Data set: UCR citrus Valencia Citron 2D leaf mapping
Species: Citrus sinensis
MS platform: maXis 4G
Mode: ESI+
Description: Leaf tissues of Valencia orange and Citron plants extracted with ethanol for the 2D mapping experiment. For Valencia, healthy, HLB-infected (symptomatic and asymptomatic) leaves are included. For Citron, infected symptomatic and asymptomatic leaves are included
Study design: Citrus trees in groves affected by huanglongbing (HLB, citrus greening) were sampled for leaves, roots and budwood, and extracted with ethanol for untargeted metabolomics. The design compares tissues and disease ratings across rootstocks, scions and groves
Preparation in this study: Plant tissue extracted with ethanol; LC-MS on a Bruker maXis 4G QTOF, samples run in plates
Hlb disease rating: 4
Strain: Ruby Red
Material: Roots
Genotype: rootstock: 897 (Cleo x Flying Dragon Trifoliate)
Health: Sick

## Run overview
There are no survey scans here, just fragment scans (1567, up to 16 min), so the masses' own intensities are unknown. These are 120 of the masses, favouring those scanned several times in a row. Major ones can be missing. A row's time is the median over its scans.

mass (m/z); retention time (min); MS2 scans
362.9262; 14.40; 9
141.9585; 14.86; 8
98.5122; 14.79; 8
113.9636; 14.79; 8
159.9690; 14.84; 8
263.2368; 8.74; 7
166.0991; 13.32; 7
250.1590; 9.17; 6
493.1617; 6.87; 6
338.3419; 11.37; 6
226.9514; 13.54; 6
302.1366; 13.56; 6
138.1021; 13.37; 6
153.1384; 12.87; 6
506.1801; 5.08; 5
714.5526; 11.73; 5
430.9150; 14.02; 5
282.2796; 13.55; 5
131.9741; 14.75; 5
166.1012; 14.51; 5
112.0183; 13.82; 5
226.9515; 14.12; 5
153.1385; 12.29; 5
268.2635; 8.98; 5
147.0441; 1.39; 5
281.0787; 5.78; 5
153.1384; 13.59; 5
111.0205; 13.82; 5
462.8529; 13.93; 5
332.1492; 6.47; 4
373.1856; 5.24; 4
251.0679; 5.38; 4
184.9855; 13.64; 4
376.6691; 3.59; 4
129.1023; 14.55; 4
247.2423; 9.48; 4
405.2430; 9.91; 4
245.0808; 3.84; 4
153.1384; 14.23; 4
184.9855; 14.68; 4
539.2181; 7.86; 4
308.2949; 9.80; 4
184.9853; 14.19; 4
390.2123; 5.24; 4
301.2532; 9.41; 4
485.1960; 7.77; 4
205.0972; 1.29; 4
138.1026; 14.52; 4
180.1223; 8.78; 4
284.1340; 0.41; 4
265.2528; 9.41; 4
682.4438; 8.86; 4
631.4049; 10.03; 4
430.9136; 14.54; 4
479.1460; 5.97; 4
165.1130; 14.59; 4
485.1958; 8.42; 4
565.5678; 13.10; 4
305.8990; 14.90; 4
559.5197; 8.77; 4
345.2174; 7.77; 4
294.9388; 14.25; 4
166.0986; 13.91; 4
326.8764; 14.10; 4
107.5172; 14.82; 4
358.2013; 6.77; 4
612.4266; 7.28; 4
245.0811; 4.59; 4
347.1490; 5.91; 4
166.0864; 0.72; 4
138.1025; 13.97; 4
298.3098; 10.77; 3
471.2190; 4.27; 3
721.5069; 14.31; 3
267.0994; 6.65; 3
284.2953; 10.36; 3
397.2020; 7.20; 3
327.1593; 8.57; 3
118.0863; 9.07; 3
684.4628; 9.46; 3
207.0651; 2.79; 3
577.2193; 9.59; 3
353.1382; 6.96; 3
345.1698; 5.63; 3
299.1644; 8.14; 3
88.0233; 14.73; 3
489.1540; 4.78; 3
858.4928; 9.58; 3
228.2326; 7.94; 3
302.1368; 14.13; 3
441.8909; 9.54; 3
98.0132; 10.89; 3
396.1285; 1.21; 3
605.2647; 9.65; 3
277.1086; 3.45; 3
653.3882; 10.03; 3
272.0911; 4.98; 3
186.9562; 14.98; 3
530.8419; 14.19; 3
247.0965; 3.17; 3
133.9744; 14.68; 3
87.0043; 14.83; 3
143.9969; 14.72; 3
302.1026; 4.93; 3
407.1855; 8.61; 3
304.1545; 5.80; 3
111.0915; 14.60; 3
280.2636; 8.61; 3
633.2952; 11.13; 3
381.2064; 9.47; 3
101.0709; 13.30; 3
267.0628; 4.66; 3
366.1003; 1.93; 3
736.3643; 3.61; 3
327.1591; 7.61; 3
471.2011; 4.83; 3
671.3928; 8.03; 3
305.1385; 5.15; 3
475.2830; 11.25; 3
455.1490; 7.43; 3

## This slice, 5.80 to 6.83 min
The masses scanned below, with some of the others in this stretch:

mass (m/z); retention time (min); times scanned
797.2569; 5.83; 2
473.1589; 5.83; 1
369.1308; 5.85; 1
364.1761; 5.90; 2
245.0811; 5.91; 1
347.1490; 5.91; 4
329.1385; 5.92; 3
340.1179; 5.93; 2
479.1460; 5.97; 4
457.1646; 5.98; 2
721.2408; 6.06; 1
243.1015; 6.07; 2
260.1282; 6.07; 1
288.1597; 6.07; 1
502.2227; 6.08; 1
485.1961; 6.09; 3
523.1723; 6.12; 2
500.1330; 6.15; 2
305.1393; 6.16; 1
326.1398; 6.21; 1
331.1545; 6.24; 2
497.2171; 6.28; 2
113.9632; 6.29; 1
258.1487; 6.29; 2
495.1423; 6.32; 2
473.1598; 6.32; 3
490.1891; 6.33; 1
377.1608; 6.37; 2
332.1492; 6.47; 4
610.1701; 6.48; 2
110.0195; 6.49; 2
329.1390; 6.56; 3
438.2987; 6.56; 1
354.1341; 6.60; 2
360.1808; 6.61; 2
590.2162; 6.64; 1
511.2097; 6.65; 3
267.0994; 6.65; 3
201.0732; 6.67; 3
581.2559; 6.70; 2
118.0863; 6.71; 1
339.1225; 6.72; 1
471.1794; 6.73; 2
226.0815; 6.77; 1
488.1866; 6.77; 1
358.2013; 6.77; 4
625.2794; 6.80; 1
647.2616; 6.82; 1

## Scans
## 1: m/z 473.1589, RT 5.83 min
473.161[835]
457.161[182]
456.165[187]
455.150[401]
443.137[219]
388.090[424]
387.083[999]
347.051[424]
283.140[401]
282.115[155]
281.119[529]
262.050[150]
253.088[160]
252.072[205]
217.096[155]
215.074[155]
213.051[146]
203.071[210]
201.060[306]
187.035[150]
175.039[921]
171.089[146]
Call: Losses from the precursor: H2O to 455.150. Ranked ion formulas (unconfirmed): C20H29N2O9S+, score 0.09. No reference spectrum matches.

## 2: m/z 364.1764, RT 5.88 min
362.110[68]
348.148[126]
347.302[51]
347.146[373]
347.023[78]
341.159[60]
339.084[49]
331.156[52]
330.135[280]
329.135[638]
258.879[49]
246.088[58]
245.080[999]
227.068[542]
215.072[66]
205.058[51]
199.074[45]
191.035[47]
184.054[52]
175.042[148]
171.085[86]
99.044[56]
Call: Composition C19H26NO6+; not identified further. Confidence 1.00.
Annotated peaks: 99.044 = C5H7O2+; 191.035 = C10H7O4+ loss of C9H19NO2; 199.074 = C13H11O2+ loss of C6H15NO4; 245.080 = C14H13O4+ loss of C5H13NO2; 329.135 = C19H21O5+ loss of H2O + NH3; 330.135 = C18H20NO5+; 347.146 = C19H23O6+ loss of NH3

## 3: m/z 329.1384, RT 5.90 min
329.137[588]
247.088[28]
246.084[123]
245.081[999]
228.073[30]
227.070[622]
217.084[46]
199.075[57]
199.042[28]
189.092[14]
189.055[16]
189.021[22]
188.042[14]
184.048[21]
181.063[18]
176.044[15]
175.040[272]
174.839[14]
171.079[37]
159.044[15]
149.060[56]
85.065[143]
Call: Composition C19H21O5+; not identified further. Confidence 1.00. Class: Coumarins and derivatives.
Annotated peaks: 85.065 = C5H9O+; 149.060 = C9H9O2+ loss of C10H12O3; 175.040 = C10H7O3+ loss of C9H14O2; 199.075 = C13H11O2+ loss of C6H10O3; 217.084 = C13H13O3+ loss of C6H8O2; 227.070 = C14H11O3+ loss of C5H10O2; 245.081 = C14H13O4+ loss of C5H8O; 329.137 = C19H21O5+ (precursor)
Possible structures for C19H22O6 [M+H-H2O]+ (probability): 13% CC(C)CC(=O)OC1C(O)c2c(ccc3ccc(=O)oc23)OC1(C)C; 87% not listed

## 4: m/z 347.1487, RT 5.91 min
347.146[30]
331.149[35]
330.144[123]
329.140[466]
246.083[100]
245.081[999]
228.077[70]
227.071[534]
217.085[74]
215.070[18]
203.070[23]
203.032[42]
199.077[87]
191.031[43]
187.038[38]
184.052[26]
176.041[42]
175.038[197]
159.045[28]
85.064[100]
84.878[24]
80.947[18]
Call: Composition C19H23O6+; not identified further. Confidence 1.00.
Annotated peaks: 85.064 = C5H9O+; 175.038 = C10H7O3+ loss of C9H16O3; 199.077 = C13H11O2+ loss of C6H12O4; 217.085 = C13H13O3+ loss of C6H10O3; 227.071 = C14H11O3+ loss of C5H12O3; 245.081 = C14H13O4+ loss of C5H10O2; 329.140 = C19H21O5+ loss of H2O; 347.146 = C19H23O6+ (precursor)

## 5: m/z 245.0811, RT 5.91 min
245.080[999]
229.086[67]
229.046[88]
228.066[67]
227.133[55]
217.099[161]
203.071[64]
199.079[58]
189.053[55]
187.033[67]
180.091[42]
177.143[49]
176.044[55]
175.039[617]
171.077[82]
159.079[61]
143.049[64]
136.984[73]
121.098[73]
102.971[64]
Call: Composition C14H13O4+; not identified further. Confidence 0.94. Class: Coumarins and derivatives. May be an in-source fragment.
Annotated peaks: 143.049 = C10H7O+ loss of C4H6O3; 159.079 = C11H11O+ loss of C3H2O3; 175.039 = C10H7O3+ loss of C4H6O; 189.053 = C11H9O3+ loss of C3H4O; 203.071 = C12H11O3+ loss of C2H2O; 245.080 = C14H13O4+ (precursor)

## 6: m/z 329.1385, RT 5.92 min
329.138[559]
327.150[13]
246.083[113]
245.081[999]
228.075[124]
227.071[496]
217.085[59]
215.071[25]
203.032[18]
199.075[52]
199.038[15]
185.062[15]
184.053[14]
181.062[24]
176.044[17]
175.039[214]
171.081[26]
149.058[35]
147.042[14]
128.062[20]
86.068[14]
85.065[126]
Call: Composition C19H21O5+; not identified further. Confidence 1.00.
Annotated peaks: 85.065 = C5H9O+; 175.039 = C10H7O3+ loss of C9H14O2; 199.075 = C13H11O2+ loss of C6H10O3; 217.085 = C13H13O3+ loss of C6H8O2; 227.071 = C14H11O3+ loss of C5H10O2; 245.081 = C14H13O4+ loss of C5H8O; 329.138 = C19H21O5+ (precursor)
Possible structures for C19H22O6 [M+H-H2O]+ (probability): 13% CC(C)CC(=O)OC1C(O)c2c(ccc3ccc(=O)oc23)OC1(C)C; 87% not listed

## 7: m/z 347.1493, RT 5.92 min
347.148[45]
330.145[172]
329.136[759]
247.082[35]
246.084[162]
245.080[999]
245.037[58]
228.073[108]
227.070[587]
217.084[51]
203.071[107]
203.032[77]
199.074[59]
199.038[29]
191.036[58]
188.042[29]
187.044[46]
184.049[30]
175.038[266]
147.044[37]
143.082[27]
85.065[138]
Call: Likely formula C19H22O6 ([M+H]+, ion C19H23O6+). Confidence 0.99.
Annotated peaks: 85.065 = C5H9O+; 175.038 = C10H7O3+ loss of C9H16O3; 199.074 = C13H11O2+ loss of C6H12O4; 203.032 = C11H7O4+ loss of C8H16O2; 203.071 = C12H11O3+ loss of C7H12O3; 227.070 = C14H11O3+ loss of C5H12O3; 245.080 = C14H13O4+ loss of C5H10O2; 329.136 = C19H21O5+ loss of H2O; 347.148 = C19H23O6+ (precursor)
Possible structures for C19H22O6 [M+H]+ (probability): 47% CC(C)CC(=O)OC1C(O)c2c(ccc3ccc(=O)oc23)OC1(C)C; 8% CCC(C)C(=O)OC1C(O)c2c(ccc3ccc(=O)oc23)OC1(C)C; 3% CC(C)CC(=O)OC1c2c(ccc3ccc(=O)oc23)OC(C)(C)C1O; 42% not listed

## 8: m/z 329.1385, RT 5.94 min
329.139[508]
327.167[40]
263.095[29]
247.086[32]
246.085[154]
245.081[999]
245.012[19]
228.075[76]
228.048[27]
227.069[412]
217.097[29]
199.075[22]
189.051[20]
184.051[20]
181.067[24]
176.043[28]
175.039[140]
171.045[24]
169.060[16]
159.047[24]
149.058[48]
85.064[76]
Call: Comes out with scan 7, and the two masses fit one molecule, C19H22O6, as [M+H]+ there and [M+H-H2O]+ here. The ion is then C19H21O5+.
Annotated peaks: 85.064 = C5H9O+; 149.058 = C9H9O2+ loss of C10H12O3; 175.039 = C10H7O3+ loss of C9H14O2; 227.069 = C14H11O3+ loss of C5H10O2; 245.081 = C14H13O4+ loss of C5H8O; 329.139 = C19H21O5+ (precursor)
Possible structures for C19H22O6 [M+H-H2O]+ (probability): 13% CC(C)CC(=O)OC1C(O)c2c(ccc3ccc(=O)oc23)OC1(C)C; 87% not listed

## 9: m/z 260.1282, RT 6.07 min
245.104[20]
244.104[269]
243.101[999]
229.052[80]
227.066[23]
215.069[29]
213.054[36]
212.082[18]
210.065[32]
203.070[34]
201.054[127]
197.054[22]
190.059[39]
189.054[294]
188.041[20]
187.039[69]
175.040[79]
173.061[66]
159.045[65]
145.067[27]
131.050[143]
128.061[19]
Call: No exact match. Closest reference: Auraptenol, C=C(C)C(O)Cc1c(OC)ccc2ccc(=O)oc12 ([M+NH4]+ 278.1387), shifted by -18.0106 (-H2O). That gives C15H18NO3+. The formula is firmer than the structure.
Annotated peaks: 131.050 = C9H7O+ loss of C6H11NO2; 159.045 = C10H7O2+ loss of C5H11NO; 175.040 = C10H7O3+ loss of C5H11N; 187.039 = C11H7O3+ loss of C4H11N; 189.054 = C11H9O3+ loss of C4H9N; 201.054 = C12H9O3+ loss of C3H9N; 203.070 = C12H11O3+ loss of C3H7N; 215.069 = C13H11O3+ loss of C2H7N; 243.101 = C15H15O3+ loss of NH3

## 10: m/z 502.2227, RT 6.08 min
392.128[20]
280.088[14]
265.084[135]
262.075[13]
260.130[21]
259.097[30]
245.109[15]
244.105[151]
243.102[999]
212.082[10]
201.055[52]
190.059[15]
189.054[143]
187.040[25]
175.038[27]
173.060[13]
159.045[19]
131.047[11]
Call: Composition C30H32NO6+; not identified further. Another ion of the same compound would help confirm this. Confidence 0.96.
Annotated peaks: 189.054 = C11H9O3+; 201.055 = C12H9O3+; 243.102 = C15H15O3+; 265.084 = C17H13O3+

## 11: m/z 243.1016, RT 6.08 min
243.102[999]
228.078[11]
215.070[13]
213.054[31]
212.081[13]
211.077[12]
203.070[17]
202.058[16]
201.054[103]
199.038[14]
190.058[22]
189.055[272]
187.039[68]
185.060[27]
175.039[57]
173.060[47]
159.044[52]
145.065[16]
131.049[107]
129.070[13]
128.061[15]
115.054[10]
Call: Composition C15H15O3+; not identified further. Confidence 1.00.
Annotated peaks: 129.070 = C10H9+ loss of C5H6O3; 131.049 = C9H7O+ loss of C6H8O2; 145.065 = C10H9O+ loss of C5H6O2; 159.044 = C10H7O2+ loss of C5H8O; 173.060 = C11H9O2+ loss of C4H6O; 175.039 = C10H7O3+ loss of C5H8; 185.060 = C12H9O2+ loss of C3H6O; 187.039 = C11H7O3+ loss of C4H8; 189.055 = C11H9O3+ loss of C4H6; 199.038 = C12H7O3+ loss of C3H8; 201.054 = C12H9O3+ loss of C3H6; 203.070 = C12H11O3+ loss of C3H4; 211.077 = C14H11O2+ loss of CH4O; 213.054 = C13H9O3+ loss of C2H6; 215.070 = C13H11O3+ loss of C2H4; 243.102 = C15H15O3+ (precursor)

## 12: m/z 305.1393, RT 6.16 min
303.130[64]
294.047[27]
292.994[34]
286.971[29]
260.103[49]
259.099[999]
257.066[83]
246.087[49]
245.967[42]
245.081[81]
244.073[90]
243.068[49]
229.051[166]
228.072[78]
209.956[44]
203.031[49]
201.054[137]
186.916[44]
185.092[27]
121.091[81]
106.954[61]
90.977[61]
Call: Ion formula probably C17H21O5+.

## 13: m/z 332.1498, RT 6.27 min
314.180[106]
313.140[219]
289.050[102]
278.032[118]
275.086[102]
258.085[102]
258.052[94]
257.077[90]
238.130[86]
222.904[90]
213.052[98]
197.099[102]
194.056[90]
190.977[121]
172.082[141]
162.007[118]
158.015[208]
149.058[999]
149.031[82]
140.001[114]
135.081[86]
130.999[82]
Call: Ion formula probably C18H22NO5+.

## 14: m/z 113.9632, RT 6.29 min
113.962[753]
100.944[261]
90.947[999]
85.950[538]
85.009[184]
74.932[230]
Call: Reads as inorganic or metal-containing ion. Confidence 0.80.

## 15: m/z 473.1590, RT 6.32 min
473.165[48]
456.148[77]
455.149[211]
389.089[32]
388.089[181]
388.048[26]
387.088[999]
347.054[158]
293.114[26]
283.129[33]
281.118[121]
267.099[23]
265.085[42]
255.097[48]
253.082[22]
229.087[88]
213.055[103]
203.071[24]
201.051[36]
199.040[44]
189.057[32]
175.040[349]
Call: Likely formula C28H24O7 ([M+H]+, ion C28H25O7+). Confidence 0.90.
Annotated peaks: 175.040 = C10H7O3+; 199.040 = C12H7O3+; 213.055 = C13H9O3+; 229.087 = C14H13O3+; 265.085 = C17H13O3+; 281.118 = C18H17O3+ loss of C10H8O4; 347.054 = C20H11O6+ loss of C8H14O; 387.088 = C23H15O6+ loss of C5H10O; 455.149 = C28H23O6+ loss of H2O
Possible structures for C28H24O7 [M+H]+ (probability): 10% CC1=CC2c3c(ccc4ccc(=O)oc34)OC(C(O)c3c(O)ccc4ccc(=O)oc34)C2(C)CC1; 90% not listed

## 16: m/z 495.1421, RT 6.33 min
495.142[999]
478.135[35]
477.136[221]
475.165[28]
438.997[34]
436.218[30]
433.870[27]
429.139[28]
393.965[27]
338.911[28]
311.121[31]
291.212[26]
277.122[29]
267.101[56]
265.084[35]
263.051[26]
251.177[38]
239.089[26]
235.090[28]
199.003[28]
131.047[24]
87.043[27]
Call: Comes out with scan 15, and the two masses fit one molecule, C28H24O7, as [M+H]+ there and [M+Na]+ here. So this ion is probably C28H24NaO7+.

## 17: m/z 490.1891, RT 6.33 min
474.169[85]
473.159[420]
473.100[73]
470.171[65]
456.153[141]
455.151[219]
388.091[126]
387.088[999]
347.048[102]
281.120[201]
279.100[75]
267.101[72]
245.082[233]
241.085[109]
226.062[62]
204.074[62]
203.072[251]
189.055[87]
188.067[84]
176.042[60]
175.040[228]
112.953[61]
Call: Elutes with scan 15, and the two masses fit one molecule, C28H24O7, as [M+H]+ there and [M+NH4]+ here. The ion is then C28H28NO7+.
Annotated peaks: 175.040 = C10H7O3+; 189.055 = C11H9O3+; 241.085 = C15H13O3+; 245.082 = C14H13O4+; 267.101 = C17H15O3+; 279.100 = C18H15O3+; 387.088 = C23H15O6+ loss of C5H13NO; 455.151 = C28H23O6+ loss of H2O + NH3; 473.159 = C28H25O7+ loss of NH3

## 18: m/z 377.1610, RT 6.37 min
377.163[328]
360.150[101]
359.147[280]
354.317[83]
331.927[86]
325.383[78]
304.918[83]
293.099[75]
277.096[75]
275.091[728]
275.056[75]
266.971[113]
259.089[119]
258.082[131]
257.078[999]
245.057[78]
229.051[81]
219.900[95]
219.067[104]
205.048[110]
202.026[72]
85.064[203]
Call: Ion formula probably C20H25O7+. Confidence 0.68.
Annotated peaks: 85.064 = C5H9O+; 205.048 = C11H9O4+ loss of C9H16O3; 229.051 = C13H9O4+ loss of C7H16O3; 245.057 = C17H9O2+; 257.078 = C15H13O4+ loss of C5H12O3; 275.056 = C14H11O6+ loss of C6H14O; 275.091 = C15H15O5+ loss of C5H10O2; 293.099 = C15H17O6+ loss of C5H8O; 359.147 = C20H23O6+ loss of H2O; 377.163 = C20H25O7+ (precursor)

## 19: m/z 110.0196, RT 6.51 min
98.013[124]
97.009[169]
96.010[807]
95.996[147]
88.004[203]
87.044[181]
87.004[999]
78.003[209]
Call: Reads as inorganic or metal-containing ion. This scan alone may not settle the call. Confidence 0.80.

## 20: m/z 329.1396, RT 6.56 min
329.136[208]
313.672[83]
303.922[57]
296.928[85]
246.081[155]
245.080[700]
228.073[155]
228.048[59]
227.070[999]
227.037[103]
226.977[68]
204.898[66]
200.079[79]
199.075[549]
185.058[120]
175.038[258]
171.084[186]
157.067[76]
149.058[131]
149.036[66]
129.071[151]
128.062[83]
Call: Composition C19H21O5+; not identified further. Confidence 1.00.
Annotated peaks: 129.071 = C10H9+; 149.058 = C9H9O2+ loss of C10H12O3; 175.038 = C10H7O3+ loss of C9H14O2; 185.058 = C12H9O2+ loss of C7H12O3; 199.075 = C13H11O2+ loss of C6H10O3; 227.070 = C14H11O3+ loss of C5H10O2; 245.080 = C14H13O4+ loss of C5H8O; 329.136 = C19H21O5+ (precursor)
Possible structures for C19H22O6 [M+H-H2O]+ (probability): 8% CC(C)CC(=O)OC1C(O)c2c(ccc3ccc(=O)oc23)OC1(C)C; 5% CC(C)CC(=O)OC1c2c(ccc3ccc(=O)oc23)OC(C)(C)C1O; 87% not listed

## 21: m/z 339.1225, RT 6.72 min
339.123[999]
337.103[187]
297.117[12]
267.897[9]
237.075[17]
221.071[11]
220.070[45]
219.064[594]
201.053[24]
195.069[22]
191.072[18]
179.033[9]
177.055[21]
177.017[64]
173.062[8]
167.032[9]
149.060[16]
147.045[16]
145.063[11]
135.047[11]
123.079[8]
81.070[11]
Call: Likely formula C20H18O5 ([M+H]+, ion C20H19O5+). Confidence 0.96.
Annotated peaks: 177.017 = C9H5O4+ loss of C11H14O; 201.053 = C12H9O3+ loss of C8H10O2; 219.064 = C12H11O4+ loss of C8H8O; 339.123 = C20H19O5+ (precursor)

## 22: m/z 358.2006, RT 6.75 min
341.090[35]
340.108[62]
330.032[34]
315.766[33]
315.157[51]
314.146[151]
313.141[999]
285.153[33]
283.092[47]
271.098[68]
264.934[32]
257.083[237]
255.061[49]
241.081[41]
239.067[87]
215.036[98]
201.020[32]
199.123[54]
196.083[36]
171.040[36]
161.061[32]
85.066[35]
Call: Ion formula probably C21H28NO4+. This scan alone may not settle the call. Confidence 0.87.
Annotated peaks: 257.083 = C15H13O4+ loss of C6H15N; 271.098 = C16H15O4+ loss of C5H13N; 313.141 = C19H21O4+ loss of C2H7N; 315.157 = C19H23O4+ loss of C2H5N

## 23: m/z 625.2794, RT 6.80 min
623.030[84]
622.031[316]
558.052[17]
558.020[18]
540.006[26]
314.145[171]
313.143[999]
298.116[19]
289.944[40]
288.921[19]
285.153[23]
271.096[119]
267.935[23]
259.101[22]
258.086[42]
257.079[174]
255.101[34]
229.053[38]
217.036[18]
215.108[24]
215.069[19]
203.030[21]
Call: Composition C38H41O8+; not identified further. Confidence 1.00.
Annotated peaks: 257.079 = C15H13O4+; 271.096 = C16H15O4+; 313.143 = C19H21O4+

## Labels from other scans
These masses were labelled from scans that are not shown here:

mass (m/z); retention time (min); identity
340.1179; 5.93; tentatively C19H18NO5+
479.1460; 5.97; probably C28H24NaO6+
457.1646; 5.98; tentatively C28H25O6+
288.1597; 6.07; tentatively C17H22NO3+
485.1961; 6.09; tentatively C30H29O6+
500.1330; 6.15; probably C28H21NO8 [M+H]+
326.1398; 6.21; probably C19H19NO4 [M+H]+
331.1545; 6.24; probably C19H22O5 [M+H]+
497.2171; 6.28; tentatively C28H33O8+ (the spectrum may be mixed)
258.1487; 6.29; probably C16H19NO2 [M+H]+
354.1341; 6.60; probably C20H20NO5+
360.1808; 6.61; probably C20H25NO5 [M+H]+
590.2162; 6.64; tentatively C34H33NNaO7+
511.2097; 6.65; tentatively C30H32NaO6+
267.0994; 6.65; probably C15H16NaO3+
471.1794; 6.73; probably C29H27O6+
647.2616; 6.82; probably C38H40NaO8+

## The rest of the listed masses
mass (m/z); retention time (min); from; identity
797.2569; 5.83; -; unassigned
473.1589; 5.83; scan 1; unassigned
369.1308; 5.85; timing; probably [M+Na]+ of the molecule that gives 347.1490 (C19H22O6)
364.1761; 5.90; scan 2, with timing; probably [M+NH4]+ of the molecule that gives 347.1490 (C19H22O6)
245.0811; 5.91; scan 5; C14H13O4+
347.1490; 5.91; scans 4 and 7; probably C19H22O6 [M+H]+
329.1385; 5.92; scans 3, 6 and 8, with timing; probably [M+H-H2O]+ of the molecule that gives 347.1490 (C19H22O6)
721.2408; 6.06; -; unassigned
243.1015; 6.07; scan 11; C15H15O3+
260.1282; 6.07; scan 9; C15H18NO3+
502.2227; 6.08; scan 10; probably C30H32NO6+
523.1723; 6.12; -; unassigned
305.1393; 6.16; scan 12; tentatively C17H21O5+
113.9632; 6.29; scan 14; probably an inorganic or metal-containing ion
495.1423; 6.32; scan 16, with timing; probably [M+Na]+ of the molecule that gives 473.1598 (C28H24O7)
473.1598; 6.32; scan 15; probably C28H24O7 [M+H]+
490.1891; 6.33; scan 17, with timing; probably [M+NH4]+ of the molecule that gives 473.1598 (C28H24O7)
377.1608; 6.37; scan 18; tentatively C20H25O7+
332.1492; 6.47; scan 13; tentatively C18H22NO5+
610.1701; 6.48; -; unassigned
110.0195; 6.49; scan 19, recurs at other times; probably an inorganic or metal-containing ion (perhaps background, or a peak's tail)
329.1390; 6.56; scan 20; C19H21O5+
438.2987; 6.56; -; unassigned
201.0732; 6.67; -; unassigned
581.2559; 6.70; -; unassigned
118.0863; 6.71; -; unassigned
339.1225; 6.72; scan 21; probably C20H18O5 [M+H]+
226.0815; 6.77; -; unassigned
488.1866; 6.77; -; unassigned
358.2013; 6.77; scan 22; tentatively C21H28NO4+
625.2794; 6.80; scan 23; C38H41O8+

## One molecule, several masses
- At 5.91 min, 4 masses probably come from one molecule, C19H22O6: 347.1490 [M+H]+, 369.1308 [M+Na]+, 364.1761 [M+NH4]+ and 329.1385 [M+H-H2O]+.
- At 6.32 min, 3 masses probably come from one molecule, C28H24O7: 473.1598 [M+H]+, 495.1423 [M+Na]+ and 490.1891 [M+NH4]+.